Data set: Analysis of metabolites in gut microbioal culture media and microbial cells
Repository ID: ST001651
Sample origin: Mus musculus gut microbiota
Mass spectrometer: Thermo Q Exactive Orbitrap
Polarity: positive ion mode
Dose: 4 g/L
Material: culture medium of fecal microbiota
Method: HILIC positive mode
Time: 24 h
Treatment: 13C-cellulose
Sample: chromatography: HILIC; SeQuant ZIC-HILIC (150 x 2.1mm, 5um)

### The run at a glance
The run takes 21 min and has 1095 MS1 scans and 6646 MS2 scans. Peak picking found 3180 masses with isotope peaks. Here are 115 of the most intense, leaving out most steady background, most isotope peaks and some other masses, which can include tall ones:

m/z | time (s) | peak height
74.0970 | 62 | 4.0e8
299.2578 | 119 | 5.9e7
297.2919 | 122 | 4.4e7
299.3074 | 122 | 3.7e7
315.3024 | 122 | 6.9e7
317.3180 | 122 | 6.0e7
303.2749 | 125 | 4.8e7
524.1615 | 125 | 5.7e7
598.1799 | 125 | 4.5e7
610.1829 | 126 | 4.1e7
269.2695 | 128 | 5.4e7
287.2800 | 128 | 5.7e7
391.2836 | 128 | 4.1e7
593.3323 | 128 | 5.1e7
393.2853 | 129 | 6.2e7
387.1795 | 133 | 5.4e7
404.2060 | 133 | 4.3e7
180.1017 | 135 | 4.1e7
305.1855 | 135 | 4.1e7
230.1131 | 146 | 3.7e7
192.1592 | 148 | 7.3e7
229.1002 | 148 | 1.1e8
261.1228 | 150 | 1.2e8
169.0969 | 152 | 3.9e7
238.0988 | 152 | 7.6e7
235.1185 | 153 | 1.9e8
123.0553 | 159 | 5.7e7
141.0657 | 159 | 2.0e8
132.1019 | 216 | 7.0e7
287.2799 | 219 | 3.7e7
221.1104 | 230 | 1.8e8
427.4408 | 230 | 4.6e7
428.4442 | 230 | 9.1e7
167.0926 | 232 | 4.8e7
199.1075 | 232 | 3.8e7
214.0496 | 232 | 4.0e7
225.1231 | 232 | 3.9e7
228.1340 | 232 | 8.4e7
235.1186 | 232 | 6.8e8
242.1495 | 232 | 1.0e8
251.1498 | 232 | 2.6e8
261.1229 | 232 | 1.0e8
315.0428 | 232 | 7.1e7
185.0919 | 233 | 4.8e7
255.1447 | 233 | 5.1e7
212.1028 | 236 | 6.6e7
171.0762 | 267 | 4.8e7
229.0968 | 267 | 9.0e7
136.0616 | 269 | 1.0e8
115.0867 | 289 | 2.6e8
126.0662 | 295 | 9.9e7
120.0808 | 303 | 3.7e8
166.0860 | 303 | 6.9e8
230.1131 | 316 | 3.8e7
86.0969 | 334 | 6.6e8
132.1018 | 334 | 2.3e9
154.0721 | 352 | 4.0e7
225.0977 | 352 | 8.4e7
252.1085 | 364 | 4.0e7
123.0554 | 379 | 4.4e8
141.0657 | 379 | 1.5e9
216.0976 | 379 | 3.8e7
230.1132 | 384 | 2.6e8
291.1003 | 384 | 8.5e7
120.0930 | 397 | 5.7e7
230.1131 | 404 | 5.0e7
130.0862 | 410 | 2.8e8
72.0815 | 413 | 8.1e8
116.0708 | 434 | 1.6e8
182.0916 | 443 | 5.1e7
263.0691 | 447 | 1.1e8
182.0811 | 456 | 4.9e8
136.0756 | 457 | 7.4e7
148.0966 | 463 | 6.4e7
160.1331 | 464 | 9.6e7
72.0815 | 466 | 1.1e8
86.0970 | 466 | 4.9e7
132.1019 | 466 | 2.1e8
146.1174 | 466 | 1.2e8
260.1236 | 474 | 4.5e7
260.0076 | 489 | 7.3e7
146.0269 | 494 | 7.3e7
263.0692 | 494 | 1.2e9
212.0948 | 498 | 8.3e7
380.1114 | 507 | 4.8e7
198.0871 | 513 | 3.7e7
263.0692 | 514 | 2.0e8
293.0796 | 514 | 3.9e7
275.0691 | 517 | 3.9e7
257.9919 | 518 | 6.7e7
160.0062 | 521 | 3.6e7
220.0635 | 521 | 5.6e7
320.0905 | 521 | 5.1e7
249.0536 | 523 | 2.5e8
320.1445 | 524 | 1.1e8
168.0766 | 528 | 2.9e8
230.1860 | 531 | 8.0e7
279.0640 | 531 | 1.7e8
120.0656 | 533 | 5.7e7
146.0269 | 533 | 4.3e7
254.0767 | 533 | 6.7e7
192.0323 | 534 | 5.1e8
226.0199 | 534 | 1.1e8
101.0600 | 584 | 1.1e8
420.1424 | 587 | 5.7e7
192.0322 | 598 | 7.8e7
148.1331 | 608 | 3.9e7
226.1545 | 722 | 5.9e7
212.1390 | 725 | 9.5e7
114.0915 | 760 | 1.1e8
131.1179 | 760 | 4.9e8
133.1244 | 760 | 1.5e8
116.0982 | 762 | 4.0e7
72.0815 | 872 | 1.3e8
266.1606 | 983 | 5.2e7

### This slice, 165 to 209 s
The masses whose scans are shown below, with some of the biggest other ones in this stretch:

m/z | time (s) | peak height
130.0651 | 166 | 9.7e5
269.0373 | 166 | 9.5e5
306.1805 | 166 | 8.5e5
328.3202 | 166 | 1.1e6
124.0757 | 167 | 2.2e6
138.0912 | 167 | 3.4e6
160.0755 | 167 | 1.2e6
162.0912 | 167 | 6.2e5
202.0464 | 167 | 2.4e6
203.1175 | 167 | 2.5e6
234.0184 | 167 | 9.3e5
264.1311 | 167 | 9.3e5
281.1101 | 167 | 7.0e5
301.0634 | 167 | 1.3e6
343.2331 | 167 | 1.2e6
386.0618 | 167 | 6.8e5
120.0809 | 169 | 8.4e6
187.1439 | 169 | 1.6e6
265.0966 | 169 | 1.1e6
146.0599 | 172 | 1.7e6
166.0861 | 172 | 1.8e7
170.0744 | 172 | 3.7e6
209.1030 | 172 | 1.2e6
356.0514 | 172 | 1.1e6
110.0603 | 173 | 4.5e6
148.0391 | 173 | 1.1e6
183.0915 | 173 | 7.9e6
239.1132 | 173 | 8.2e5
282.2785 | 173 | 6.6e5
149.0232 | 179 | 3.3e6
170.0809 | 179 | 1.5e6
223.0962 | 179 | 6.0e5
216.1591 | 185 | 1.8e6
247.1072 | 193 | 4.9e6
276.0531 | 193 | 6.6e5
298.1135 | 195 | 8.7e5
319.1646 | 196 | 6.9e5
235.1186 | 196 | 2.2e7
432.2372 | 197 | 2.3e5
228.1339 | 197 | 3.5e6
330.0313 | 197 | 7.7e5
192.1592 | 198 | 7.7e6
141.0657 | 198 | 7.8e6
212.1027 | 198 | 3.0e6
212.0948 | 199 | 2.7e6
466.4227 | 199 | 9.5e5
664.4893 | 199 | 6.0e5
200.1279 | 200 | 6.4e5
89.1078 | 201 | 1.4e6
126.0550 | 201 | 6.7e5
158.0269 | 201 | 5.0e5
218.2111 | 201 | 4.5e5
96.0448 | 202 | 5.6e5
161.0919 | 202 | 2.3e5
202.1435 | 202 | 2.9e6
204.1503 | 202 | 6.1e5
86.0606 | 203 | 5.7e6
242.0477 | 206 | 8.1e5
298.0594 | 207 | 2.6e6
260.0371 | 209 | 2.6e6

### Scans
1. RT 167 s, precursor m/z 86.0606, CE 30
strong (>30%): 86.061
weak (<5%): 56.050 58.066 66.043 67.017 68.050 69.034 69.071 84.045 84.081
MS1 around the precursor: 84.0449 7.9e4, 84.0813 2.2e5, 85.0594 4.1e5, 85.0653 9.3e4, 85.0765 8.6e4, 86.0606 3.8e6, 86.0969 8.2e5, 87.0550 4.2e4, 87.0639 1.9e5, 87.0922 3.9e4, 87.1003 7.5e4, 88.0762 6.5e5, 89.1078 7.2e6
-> Ion C4H8NO+, likely [M+H]+ of C4H7NO; structure open.

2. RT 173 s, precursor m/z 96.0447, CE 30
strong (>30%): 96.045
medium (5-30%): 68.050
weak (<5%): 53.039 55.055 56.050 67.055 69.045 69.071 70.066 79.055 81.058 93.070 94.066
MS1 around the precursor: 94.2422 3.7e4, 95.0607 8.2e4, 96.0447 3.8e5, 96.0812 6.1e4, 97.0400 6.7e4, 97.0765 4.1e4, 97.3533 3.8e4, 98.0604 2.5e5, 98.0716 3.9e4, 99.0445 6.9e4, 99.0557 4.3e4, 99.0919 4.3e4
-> Best ion formula, uncertain: C5H6NO+. This spectrum alone may not be enough to confirm it.

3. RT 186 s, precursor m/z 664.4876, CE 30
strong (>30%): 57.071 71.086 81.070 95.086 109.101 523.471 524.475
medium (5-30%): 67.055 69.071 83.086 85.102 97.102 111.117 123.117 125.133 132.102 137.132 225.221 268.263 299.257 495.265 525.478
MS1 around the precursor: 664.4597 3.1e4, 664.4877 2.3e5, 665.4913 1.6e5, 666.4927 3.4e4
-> Fragments are those of a phosphatidylethanolamine. Mass fits PE 30:0, C35H70NO8P, as [M+H]+.
Fragment ions:
m/z 523.471 C33H63O4+
m/z 299.257 C18H35O3+
m/z 268.263 C17H34NO+
m/z 225.221 C15H29O+
m/z 137.132 C10H17+
m/z 132.102 C6H14NO2+
m/z 125.133 C9H17+
m/z 123.117 C9H15+
m/z 111.117 C8H15+
m/z 109.101 C8H13+
m/z 97.102 C7H13+
m/z 95.086 C7H11+
m/z 85.102 C6H13+
m/z 83.086 C6H11+
m/z 81.070 C6H9+
m/z 71.086 C5H11+
m/z 69.071 C5H9+
m/z 67.055 C5H7+
m/z 57.071 C4H9+

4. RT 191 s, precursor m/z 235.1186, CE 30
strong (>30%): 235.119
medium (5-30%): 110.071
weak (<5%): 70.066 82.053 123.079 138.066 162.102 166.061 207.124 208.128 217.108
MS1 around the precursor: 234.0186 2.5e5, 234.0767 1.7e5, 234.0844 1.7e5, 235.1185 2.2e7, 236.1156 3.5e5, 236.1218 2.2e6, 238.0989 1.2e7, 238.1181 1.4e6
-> C11H14N4O2, seen as [M+H]+. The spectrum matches Cyclo(his-pro), O=C1NC(Cc2cnc[nH]2)C(=O)N2CCCC12 (MSI level 2). (Organic acids and derivatives > Carboxylic acids and derivatives).
Fragment ions:
m/z 235.119 C11H15N4O2+ (precursor)
m/z 217.108 C11H13N4O+ loss of H2O
m/z 207.124 C10H15N4O+ loss of CO
m/z 166.061 C7H8N3O2+ loss of C4H7N
m/z 162.102 C9H12N3+ loss of C2H3NO2
m/z 138.066 C6H8N3O+ loss of C5H7NO
m/z 110.071 C5H8N3+ histidine immonium
m/z 70.066 C4H8N+ pyrrolinium (proline/pyrrolidine immonium)

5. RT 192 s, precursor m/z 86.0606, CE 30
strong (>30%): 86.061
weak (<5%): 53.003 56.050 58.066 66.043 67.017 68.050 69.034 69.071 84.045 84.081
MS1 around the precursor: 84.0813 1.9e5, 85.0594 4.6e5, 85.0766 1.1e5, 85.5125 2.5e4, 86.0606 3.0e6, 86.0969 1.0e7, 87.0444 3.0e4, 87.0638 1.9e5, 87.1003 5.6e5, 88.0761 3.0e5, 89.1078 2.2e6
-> Ion C4H8NO+, likely [M+H]+ of C4H7NO; structure open. The spectrum may be mixed.

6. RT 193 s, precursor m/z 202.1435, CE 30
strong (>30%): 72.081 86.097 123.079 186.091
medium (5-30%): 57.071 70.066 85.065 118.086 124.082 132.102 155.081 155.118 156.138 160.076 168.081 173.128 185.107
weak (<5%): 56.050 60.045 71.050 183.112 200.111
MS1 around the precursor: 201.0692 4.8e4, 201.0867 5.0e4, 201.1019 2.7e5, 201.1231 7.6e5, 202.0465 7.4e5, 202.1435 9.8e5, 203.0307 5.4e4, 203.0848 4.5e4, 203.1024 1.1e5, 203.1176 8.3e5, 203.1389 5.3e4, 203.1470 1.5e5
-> Ion C10H20NO3+, likely [M+H]+ of C10H19NO3; structure open.

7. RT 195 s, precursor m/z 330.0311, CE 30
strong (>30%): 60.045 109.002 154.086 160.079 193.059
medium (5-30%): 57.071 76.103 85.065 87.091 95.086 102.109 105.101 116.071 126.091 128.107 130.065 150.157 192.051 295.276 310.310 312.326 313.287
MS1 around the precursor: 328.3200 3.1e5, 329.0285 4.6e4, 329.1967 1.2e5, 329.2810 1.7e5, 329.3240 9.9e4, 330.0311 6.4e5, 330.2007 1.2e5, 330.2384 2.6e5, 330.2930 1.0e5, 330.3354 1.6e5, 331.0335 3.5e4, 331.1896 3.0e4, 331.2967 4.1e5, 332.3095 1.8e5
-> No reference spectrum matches. No formula scored well. Fragments with one fitting formula: 116.071 C5H10NO2+, 95.086 C7H11+, 85.065 C5H9O+, 60.045 C2H6NO+, 57.071 C4H9+. The spectrum may be mixed.

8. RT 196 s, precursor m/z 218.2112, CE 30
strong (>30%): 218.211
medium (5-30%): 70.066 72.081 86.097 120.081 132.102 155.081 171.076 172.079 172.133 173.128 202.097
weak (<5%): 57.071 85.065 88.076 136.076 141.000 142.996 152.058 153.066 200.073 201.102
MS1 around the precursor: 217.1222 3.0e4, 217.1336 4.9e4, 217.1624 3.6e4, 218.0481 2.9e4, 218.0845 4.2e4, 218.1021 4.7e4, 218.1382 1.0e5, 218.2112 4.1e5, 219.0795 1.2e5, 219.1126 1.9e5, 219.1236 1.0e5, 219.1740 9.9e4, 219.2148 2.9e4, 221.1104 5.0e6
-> Ion C12H28NO2+, likely [M+H]+ of C12H27NO2; structure open.

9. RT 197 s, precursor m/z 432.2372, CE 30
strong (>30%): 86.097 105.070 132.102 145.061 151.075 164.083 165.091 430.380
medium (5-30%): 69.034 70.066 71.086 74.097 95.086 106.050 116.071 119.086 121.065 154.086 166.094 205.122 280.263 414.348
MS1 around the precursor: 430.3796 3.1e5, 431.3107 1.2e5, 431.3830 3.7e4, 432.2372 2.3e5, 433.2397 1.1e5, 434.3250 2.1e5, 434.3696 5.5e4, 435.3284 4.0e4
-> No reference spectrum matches. No formula scored well. Fragments with one fitting formula: 145.061 C5H9N2O3+, 119.086 C9H11+, 116.071 C5H10NO2+, 106.050 C3H8NO3+, 105.070 C8H9+, 95.086 C7H11+, 86.097 C5H12N+, 74.097 C4H12N+, 71.086 C5H11+, 70.066 C4H8N+, 69.034 C4H5O+. Possible markers: 86.097 (leucine or isoleucine immonium).

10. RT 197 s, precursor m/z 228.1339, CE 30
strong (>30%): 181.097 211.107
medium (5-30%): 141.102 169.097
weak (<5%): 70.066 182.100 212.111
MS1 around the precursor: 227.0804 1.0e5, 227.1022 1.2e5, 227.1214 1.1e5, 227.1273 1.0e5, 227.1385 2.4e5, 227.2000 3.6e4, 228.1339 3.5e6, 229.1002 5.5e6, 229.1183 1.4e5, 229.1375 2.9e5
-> Ion C10H18N3O3+, likely [M+NH4]+ of C10H14N2O3; structure open. (p = 0.88). Class: Carboxylic acids and derivatives.
Fragment ions:
m/z 211.107 C10H15N2O3+ loss of NH3
m/z 181.097 C9H13N2O2+ loss of CH5NO
m/z 169.097 C8H13N2O2+ loss of C2H5NO
m/z 141.102 C7H13N2O+ loss of C3H5NO2
m/z 70.066 C4H8N+

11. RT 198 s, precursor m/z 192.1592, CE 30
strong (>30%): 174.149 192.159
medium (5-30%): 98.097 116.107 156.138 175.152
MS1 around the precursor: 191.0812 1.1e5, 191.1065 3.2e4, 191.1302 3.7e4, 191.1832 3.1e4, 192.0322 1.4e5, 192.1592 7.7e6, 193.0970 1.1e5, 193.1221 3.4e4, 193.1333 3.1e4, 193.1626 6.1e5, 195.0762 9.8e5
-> Putatively Triisopropanolamine (C9H21NO3, [M+H]+): OC(C)CN(CC(C)O)CC(C)O.
Fragment ions:
m/z 192.159 C9H22NO3+ (precursor)
m/z 174.149 C9H20NO2+ loss of H2O
m/z 156.138 C9H18NO+ loss of 2 H2O
m/z 116.107 C6H14NO+ loss of C3H8O2
m/z 98.097 C6H12N+

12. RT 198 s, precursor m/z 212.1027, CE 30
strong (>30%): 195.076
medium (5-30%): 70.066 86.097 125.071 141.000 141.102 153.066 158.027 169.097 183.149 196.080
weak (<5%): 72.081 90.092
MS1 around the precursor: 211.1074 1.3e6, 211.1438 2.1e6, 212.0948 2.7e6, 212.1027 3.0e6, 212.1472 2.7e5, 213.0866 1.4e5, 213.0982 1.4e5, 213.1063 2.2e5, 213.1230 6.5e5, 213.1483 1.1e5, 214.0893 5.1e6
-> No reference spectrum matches. Tentative formulas, best first: C9H14N3O3+ 0.94. The first would be C9H13N3O3 as [M+H]+. Assuming C9H14N3O3+: peaks explained: 195.076 C9H11N2O3+, 169.097 C8H13N2O2+, 153.066 C7H9N2O2+, 141.102 C7H13N2O+, 125.071 C6H9N2O+, 86.097 C5H12N+, 72.081 C4H10N+, 70.066 C4H8N+. Mass differences fit NH3 to 195.076. The spectrum may be mixed.

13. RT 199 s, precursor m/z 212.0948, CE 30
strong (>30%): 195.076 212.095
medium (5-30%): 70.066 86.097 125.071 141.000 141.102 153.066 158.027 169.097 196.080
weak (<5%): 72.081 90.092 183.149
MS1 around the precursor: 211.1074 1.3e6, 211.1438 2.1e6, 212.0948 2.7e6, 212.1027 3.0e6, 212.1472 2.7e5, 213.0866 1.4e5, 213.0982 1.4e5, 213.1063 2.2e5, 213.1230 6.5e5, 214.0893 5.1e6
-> Best ion formula, uncertain: C7H18NO4S+. This spectrum alone may not be enough to confirm it. The spectrum may be mixed.

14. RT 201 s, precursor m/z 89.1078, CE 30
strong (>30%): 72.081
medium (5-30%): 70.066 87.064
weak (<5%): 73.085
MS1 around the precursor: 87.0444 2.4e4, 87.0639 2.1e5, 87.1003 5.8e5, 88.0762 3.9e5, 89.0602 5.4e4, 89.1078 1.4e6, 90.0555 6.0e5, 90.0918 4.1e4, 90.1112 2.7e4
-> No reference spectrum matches. Tentative formulas, best first: C4H13N2+ 0.72. The first would be C4H12N2 as [M+H]+. Mass differences fit NH3 to 72.081. Fragments with one fitting formula: 72.081 C4H10N+.

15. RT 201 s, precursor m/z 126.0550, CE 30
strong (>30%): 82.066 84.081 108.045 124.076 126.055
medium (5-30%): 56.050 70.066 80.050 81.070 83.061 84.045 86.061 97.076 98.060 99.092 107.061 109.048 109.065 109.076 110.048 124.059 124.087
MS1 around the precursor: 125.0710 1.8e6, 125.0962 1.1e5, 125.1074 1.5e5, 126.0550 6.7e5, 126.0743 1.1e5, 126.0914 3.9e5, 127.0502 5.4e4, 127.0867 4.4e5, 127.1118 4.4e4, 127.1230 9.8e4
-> Ion C6H8NO2+, likely [M+H]+ of C6H7NO2; structure open. (p = 0.91).
Fragment ions:
m/z 126.055 C6H8NO2+ (precursor)
m/z 108.045 C6H6NO+ loss of H2O
m/z 98.060 C5H8NO+ loss of CO
m/z 84.045 C4H6NO+ loss of C2H2O
m/z 82.066 C5H8N+ loss of CO2
m/z 80.050 C5H6N+ loss of CH2O2
m/z 70.066 C4H8N+ loss of C2O2
m/z 56.050 C3H6N+ loss of C3H2O2

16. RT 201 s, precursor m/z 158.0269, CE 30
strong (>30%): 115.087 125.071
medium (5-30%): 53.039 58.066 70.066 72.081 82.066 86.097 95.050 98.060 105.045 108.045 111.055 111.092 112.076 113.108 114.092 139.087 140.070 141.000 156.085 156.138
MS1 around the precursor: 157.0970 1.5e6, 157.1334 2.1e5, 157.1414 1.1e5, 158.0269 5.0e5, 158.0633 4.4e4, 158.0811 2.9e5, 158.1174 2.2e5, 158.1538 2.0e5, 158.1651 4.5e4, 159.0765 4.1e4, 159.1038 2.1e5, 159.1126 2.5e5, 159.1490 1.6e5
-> Best ion formula, uncertain: C6H8NO2S+. Much of the strong signal is not assigned to this ion. The spectrum may be mixed.

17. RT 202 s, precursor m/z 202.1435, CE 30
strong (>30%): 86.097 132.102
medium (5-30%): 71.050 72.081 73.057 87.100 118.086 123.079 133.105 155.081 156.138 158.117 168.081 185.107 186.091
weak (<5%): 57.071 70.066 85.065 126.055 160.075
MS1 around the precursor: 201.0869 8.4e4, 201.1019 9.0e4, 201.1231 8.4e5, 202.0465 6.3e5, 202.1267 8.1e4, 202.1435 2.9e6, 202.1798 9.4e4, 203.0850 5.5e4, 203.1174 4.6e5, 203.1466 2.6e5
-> Ion C10H20NO3+, likely [M+H]+ of C10H19NO3; structure open. (p = 0.96). Class: Carboxylic acids and derivatives.
Fragment ions:
m/z 158.117 C8H16NO2+ loss of C2H4O
m/z 156.138 C9H18NO+ loss of CH2O2
m/z 132.102 C6H14NO2+ loss of C4H6O
m/z 118.086 C5H12NO2+ loss of C5H8O
m/z 86.097 C5H12N+
m/z 85.065 C5H9O+
m/z 72.081 C4H10N+
m/z 71.050 C4H7O+
m/z 70.066 C4H8N+
m/z 57.071 C4H9+

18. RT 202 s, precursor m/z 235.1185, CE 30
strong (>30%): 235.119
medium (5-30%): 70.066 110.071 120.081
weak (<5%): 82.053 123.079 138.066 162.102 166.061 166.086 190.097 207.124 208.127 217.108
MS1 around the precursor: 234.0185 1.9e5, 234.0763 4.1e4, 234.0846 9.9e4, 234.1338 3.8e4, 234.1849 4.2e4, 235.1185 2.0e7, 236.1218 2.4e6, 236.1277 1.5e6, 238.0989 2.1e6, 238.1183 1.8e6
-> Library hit: Cyclo(his-pro); C11H14N4O2; [M+H]+; O=C1NC(Cc2cnc[nH]2)C(=O)N2CCCC12. Class: Organic acids and derivatives / Carboxylic acids and derivatives.
Fragment ions:
m/z 235.119 C11H15N4O2+ (precursor)
m/z 217.108 C11H13N4O+ loss of H2O
m/z 207.124 C10H15N4O+ loss of CO
m/z 190.097 C10H12N3O+ loss of CH3NO
m/z 166.061 C7H8N3O2+ loss of C4H7N
m/z 162.102 C9H12N3+ loss of C2H3NO2
m/z 138.066 C6H8N3O+ loss of C5H7NO
m/z 110.071 C5H8N3+ histidine immonium
m/z 70.066 C4H8N+ pyrrolinium (proline/pyrrolidine immonium)

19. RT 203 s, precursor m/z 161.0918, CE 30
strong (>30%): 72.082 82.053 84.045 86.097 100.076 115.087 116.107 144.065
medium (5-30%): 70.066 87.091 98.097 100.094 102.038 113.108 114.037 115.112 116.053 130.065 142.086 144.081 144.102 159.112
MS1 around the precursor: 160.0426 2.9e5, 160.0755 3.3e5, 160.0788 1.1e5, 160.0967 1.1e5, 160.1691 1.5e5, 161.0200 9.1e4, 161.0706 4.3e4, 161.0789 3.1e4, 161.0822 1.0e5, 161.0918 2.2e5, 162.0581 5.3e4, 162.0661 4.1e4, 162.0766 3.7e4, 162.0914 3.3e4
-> Composition C6H13N2O3+; not identified further. (p = 0.97).
Fragment ions:
m/z 144.065 C6H10NO3+ loss of NH3
m/z 115.087 C5H11N2O+ loss of CH2O2
m/z 100.076 C5H10NO+ loss of CH3NO2
m/z 86.097 C5H12N+ loss of CHNO3
m/z 84.045 C4H6NO+ loss of C2H7NO2
m/z 72.082 C4H10N+ loss of C2H3NO3
m/z 70.066 C4H8N+ loss of C2H5NO3

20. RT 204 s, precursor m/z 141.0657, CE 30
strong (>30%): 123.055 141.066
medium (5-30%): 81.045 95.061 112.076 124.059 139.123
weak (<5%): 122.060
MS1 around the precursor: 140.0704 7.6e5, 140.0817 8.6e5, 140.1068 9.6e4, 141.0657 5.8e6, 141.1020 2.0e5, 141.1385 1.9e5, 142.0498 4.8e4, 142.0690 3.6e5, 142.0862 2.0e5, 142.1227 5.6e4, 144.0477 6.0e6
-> [M+H]+ of C6H8N2O2; best candidate, uncertain: imidazole propionate, O=C(O)CCc1c[nH]cn1. (p = 0.52). Class: Azoles.
Fragment ions:
m/z 141.066 C6H9N2O2+ (precursor)
m/z 123.055 C6H7N2O+ loss of H2O
m/z 95.061 C5H7N2+ loss of CH2O2
m/z 81.045 C4H5N2+ loss of C2H4O2
Ranked candidates for C6H8N2O2 [M+H]+:
0.52 imidazole propionate, O=C(O)CCc1c[nH]cn1
0.05 2-(1,2-dihydropyrazin-2-yl)acetic acid, O=C(O)CC1C=NC=CN1
0.43 not listed

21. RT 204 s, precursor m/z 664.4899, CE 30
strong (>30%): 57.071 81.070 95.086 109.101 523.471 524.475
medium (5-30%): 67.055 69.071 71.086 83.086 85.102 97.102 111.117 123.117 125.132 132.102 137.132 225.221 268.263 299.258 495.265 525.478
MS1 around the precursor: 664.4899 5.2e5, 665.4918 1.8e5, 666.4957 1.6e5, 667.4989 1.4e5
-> [M+H]+ of PE 30:0, C35H70NO8P (rule-based lipid annotation). Only the total of carbons and double bonds is known.
Fragment ions:
m/z 523.471 C33H63O4+
m/z 299.258 C18H35O3+
m/z 268.263 C17H34NO+
m/z 225.221 C15H29O+
m/z 137.132 C10H17+
m/z 132.102 C6H14NO2+
m/z 125.132 C9H17+
m/z 123.117 C9H15+
m/z 111.117 C8H15+
m/z 109.101 C8H13+
m/z 97.102 C7H13+
m/z 95.086 C7H11+
m/z 85.102 C6H13+
m/z 83.086 C6H11+
m/z 81.070 C6H9+
m/z 71.086 C5H11+
m/z 69.071 C5H9+
m/z 67.055 C5H7+
m/z 57.071 C4H9+

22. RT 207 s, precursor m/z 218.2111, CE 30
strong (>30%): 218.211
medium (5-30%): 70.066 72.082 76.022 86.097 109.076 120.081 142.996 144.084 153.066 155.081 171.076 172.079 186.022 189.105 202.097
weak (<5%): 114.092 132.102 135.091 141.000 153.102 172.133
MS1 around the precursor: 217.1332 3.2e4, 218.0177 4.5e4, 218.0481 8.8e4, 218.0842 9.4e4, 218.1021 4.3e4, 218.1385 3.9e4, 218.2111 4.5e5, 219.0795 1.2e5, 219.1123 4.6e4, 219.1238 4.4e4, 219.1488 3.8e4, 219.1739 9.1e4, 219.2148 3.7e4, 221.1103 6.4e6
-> Composition C12H28NO2+; not identified further.

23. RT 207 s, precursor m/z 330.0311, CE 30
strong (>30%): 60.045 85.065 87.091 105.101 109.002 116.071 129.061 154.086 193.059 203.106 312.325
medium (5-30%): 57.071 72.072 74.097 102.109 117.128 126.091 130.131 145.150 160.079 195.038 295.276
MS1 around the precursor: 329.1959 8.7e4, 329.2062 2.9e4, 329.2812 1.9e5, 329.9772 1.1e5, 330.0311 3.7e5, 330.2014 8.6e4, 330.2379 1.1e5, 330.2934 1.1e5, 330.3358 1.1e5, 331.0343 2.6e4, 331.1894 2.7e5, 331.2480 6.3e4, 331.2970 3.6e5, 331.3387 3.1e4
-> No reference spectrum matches. No formula scored well. Fragments with one fitting formula: 117.128 C7H17O+, 116.071 C5H10NO2+, 85.065 C5H9O+, 74.097 C4H12N+, 60.045 C2H6NO+, 57.071 C4H9+. The spectrum may be mixed.

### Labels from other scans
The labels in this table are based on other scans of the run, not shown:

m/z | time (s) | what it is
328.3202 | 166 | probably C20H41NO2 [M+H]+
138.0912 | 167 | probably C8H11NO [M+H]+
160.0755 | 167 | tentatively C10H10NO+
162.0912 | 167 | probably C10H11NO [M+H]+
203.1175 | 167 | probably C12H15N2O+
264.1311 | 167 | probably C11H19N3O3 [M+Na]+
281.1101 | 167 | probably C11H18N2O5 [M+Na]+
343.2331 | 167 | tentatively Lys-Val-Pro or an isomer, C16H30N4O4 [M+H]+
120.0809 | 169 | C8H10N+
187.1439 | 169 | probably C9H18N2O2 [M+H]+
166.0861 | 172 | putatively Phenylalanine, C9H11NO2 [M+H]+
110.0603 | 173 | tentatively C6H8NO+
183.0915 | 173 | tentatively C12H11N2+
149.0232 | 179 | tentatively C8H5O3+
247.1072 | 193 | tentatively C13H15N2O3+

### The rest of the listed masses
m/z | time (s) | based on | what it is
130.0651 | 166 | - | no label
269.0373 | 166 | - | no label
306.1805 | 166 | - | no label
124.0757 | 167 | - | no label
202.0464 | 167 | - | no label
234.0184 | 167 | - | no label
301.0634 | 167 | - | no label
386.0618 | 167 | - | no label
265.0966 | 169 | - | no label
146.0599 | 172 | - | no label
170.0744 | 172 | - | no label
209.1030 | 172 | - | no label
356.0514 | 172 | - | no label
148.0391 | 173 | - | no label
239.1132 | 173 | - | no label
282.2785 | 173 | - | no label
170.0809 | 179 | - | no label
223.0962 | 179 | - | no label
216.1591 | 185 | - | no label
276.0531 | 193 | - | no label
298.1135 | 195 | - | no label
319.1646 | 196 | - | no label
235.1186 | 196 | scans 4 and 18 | putatively Cyclo(his-pro), C11H14N4O2 [M+H]+
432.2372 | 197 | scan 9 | no label
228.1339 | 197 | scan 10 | probably C10H14N2O3 [M+NH4]+
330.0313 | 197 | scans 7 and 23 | no label
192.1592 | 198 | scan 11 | putatively Triisopropanolamine, C9H21NO3 [M+H]+, usually a lab contaminant
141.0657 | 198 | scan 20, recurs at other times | tentatively imidazole propionate, C6H8N2O2 [M+H]+ (perhaps background, or a peak's tail)
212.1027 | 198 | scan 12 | no label
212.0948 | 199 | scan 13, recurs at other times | tentatively C7H18NO4S+ (the spectrum may be mixed) (perhaps background, or a peak's tail)
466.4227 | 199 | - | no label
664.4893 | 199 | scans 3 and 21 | PE 30:0, C35H70NO8P [M+H]+
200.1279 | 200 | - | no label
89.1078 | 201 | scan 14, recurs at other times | no label (perhaps background, or a peak's tail)
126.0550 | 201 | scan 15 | probably C6H7NO2 [M+H]+
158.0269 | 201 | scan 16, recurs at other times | tentatively C6H8NO2S+ (the spectrum may be mixed) (perhaps background, or a peak's tail)
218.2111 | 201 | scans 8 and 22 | probably C12H27NO2 [M+H]+
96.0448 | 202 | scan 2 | tentatively C5H6NO+
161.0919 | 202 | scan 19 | C6H13N2O3+
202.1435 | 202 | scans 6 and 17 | probably C10H19NO3 [M+H]+
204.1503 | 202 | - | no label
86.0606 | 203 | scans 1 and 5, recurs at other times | probably C4H7NO [M+H]+ (perhaps background, or a peak's tail)
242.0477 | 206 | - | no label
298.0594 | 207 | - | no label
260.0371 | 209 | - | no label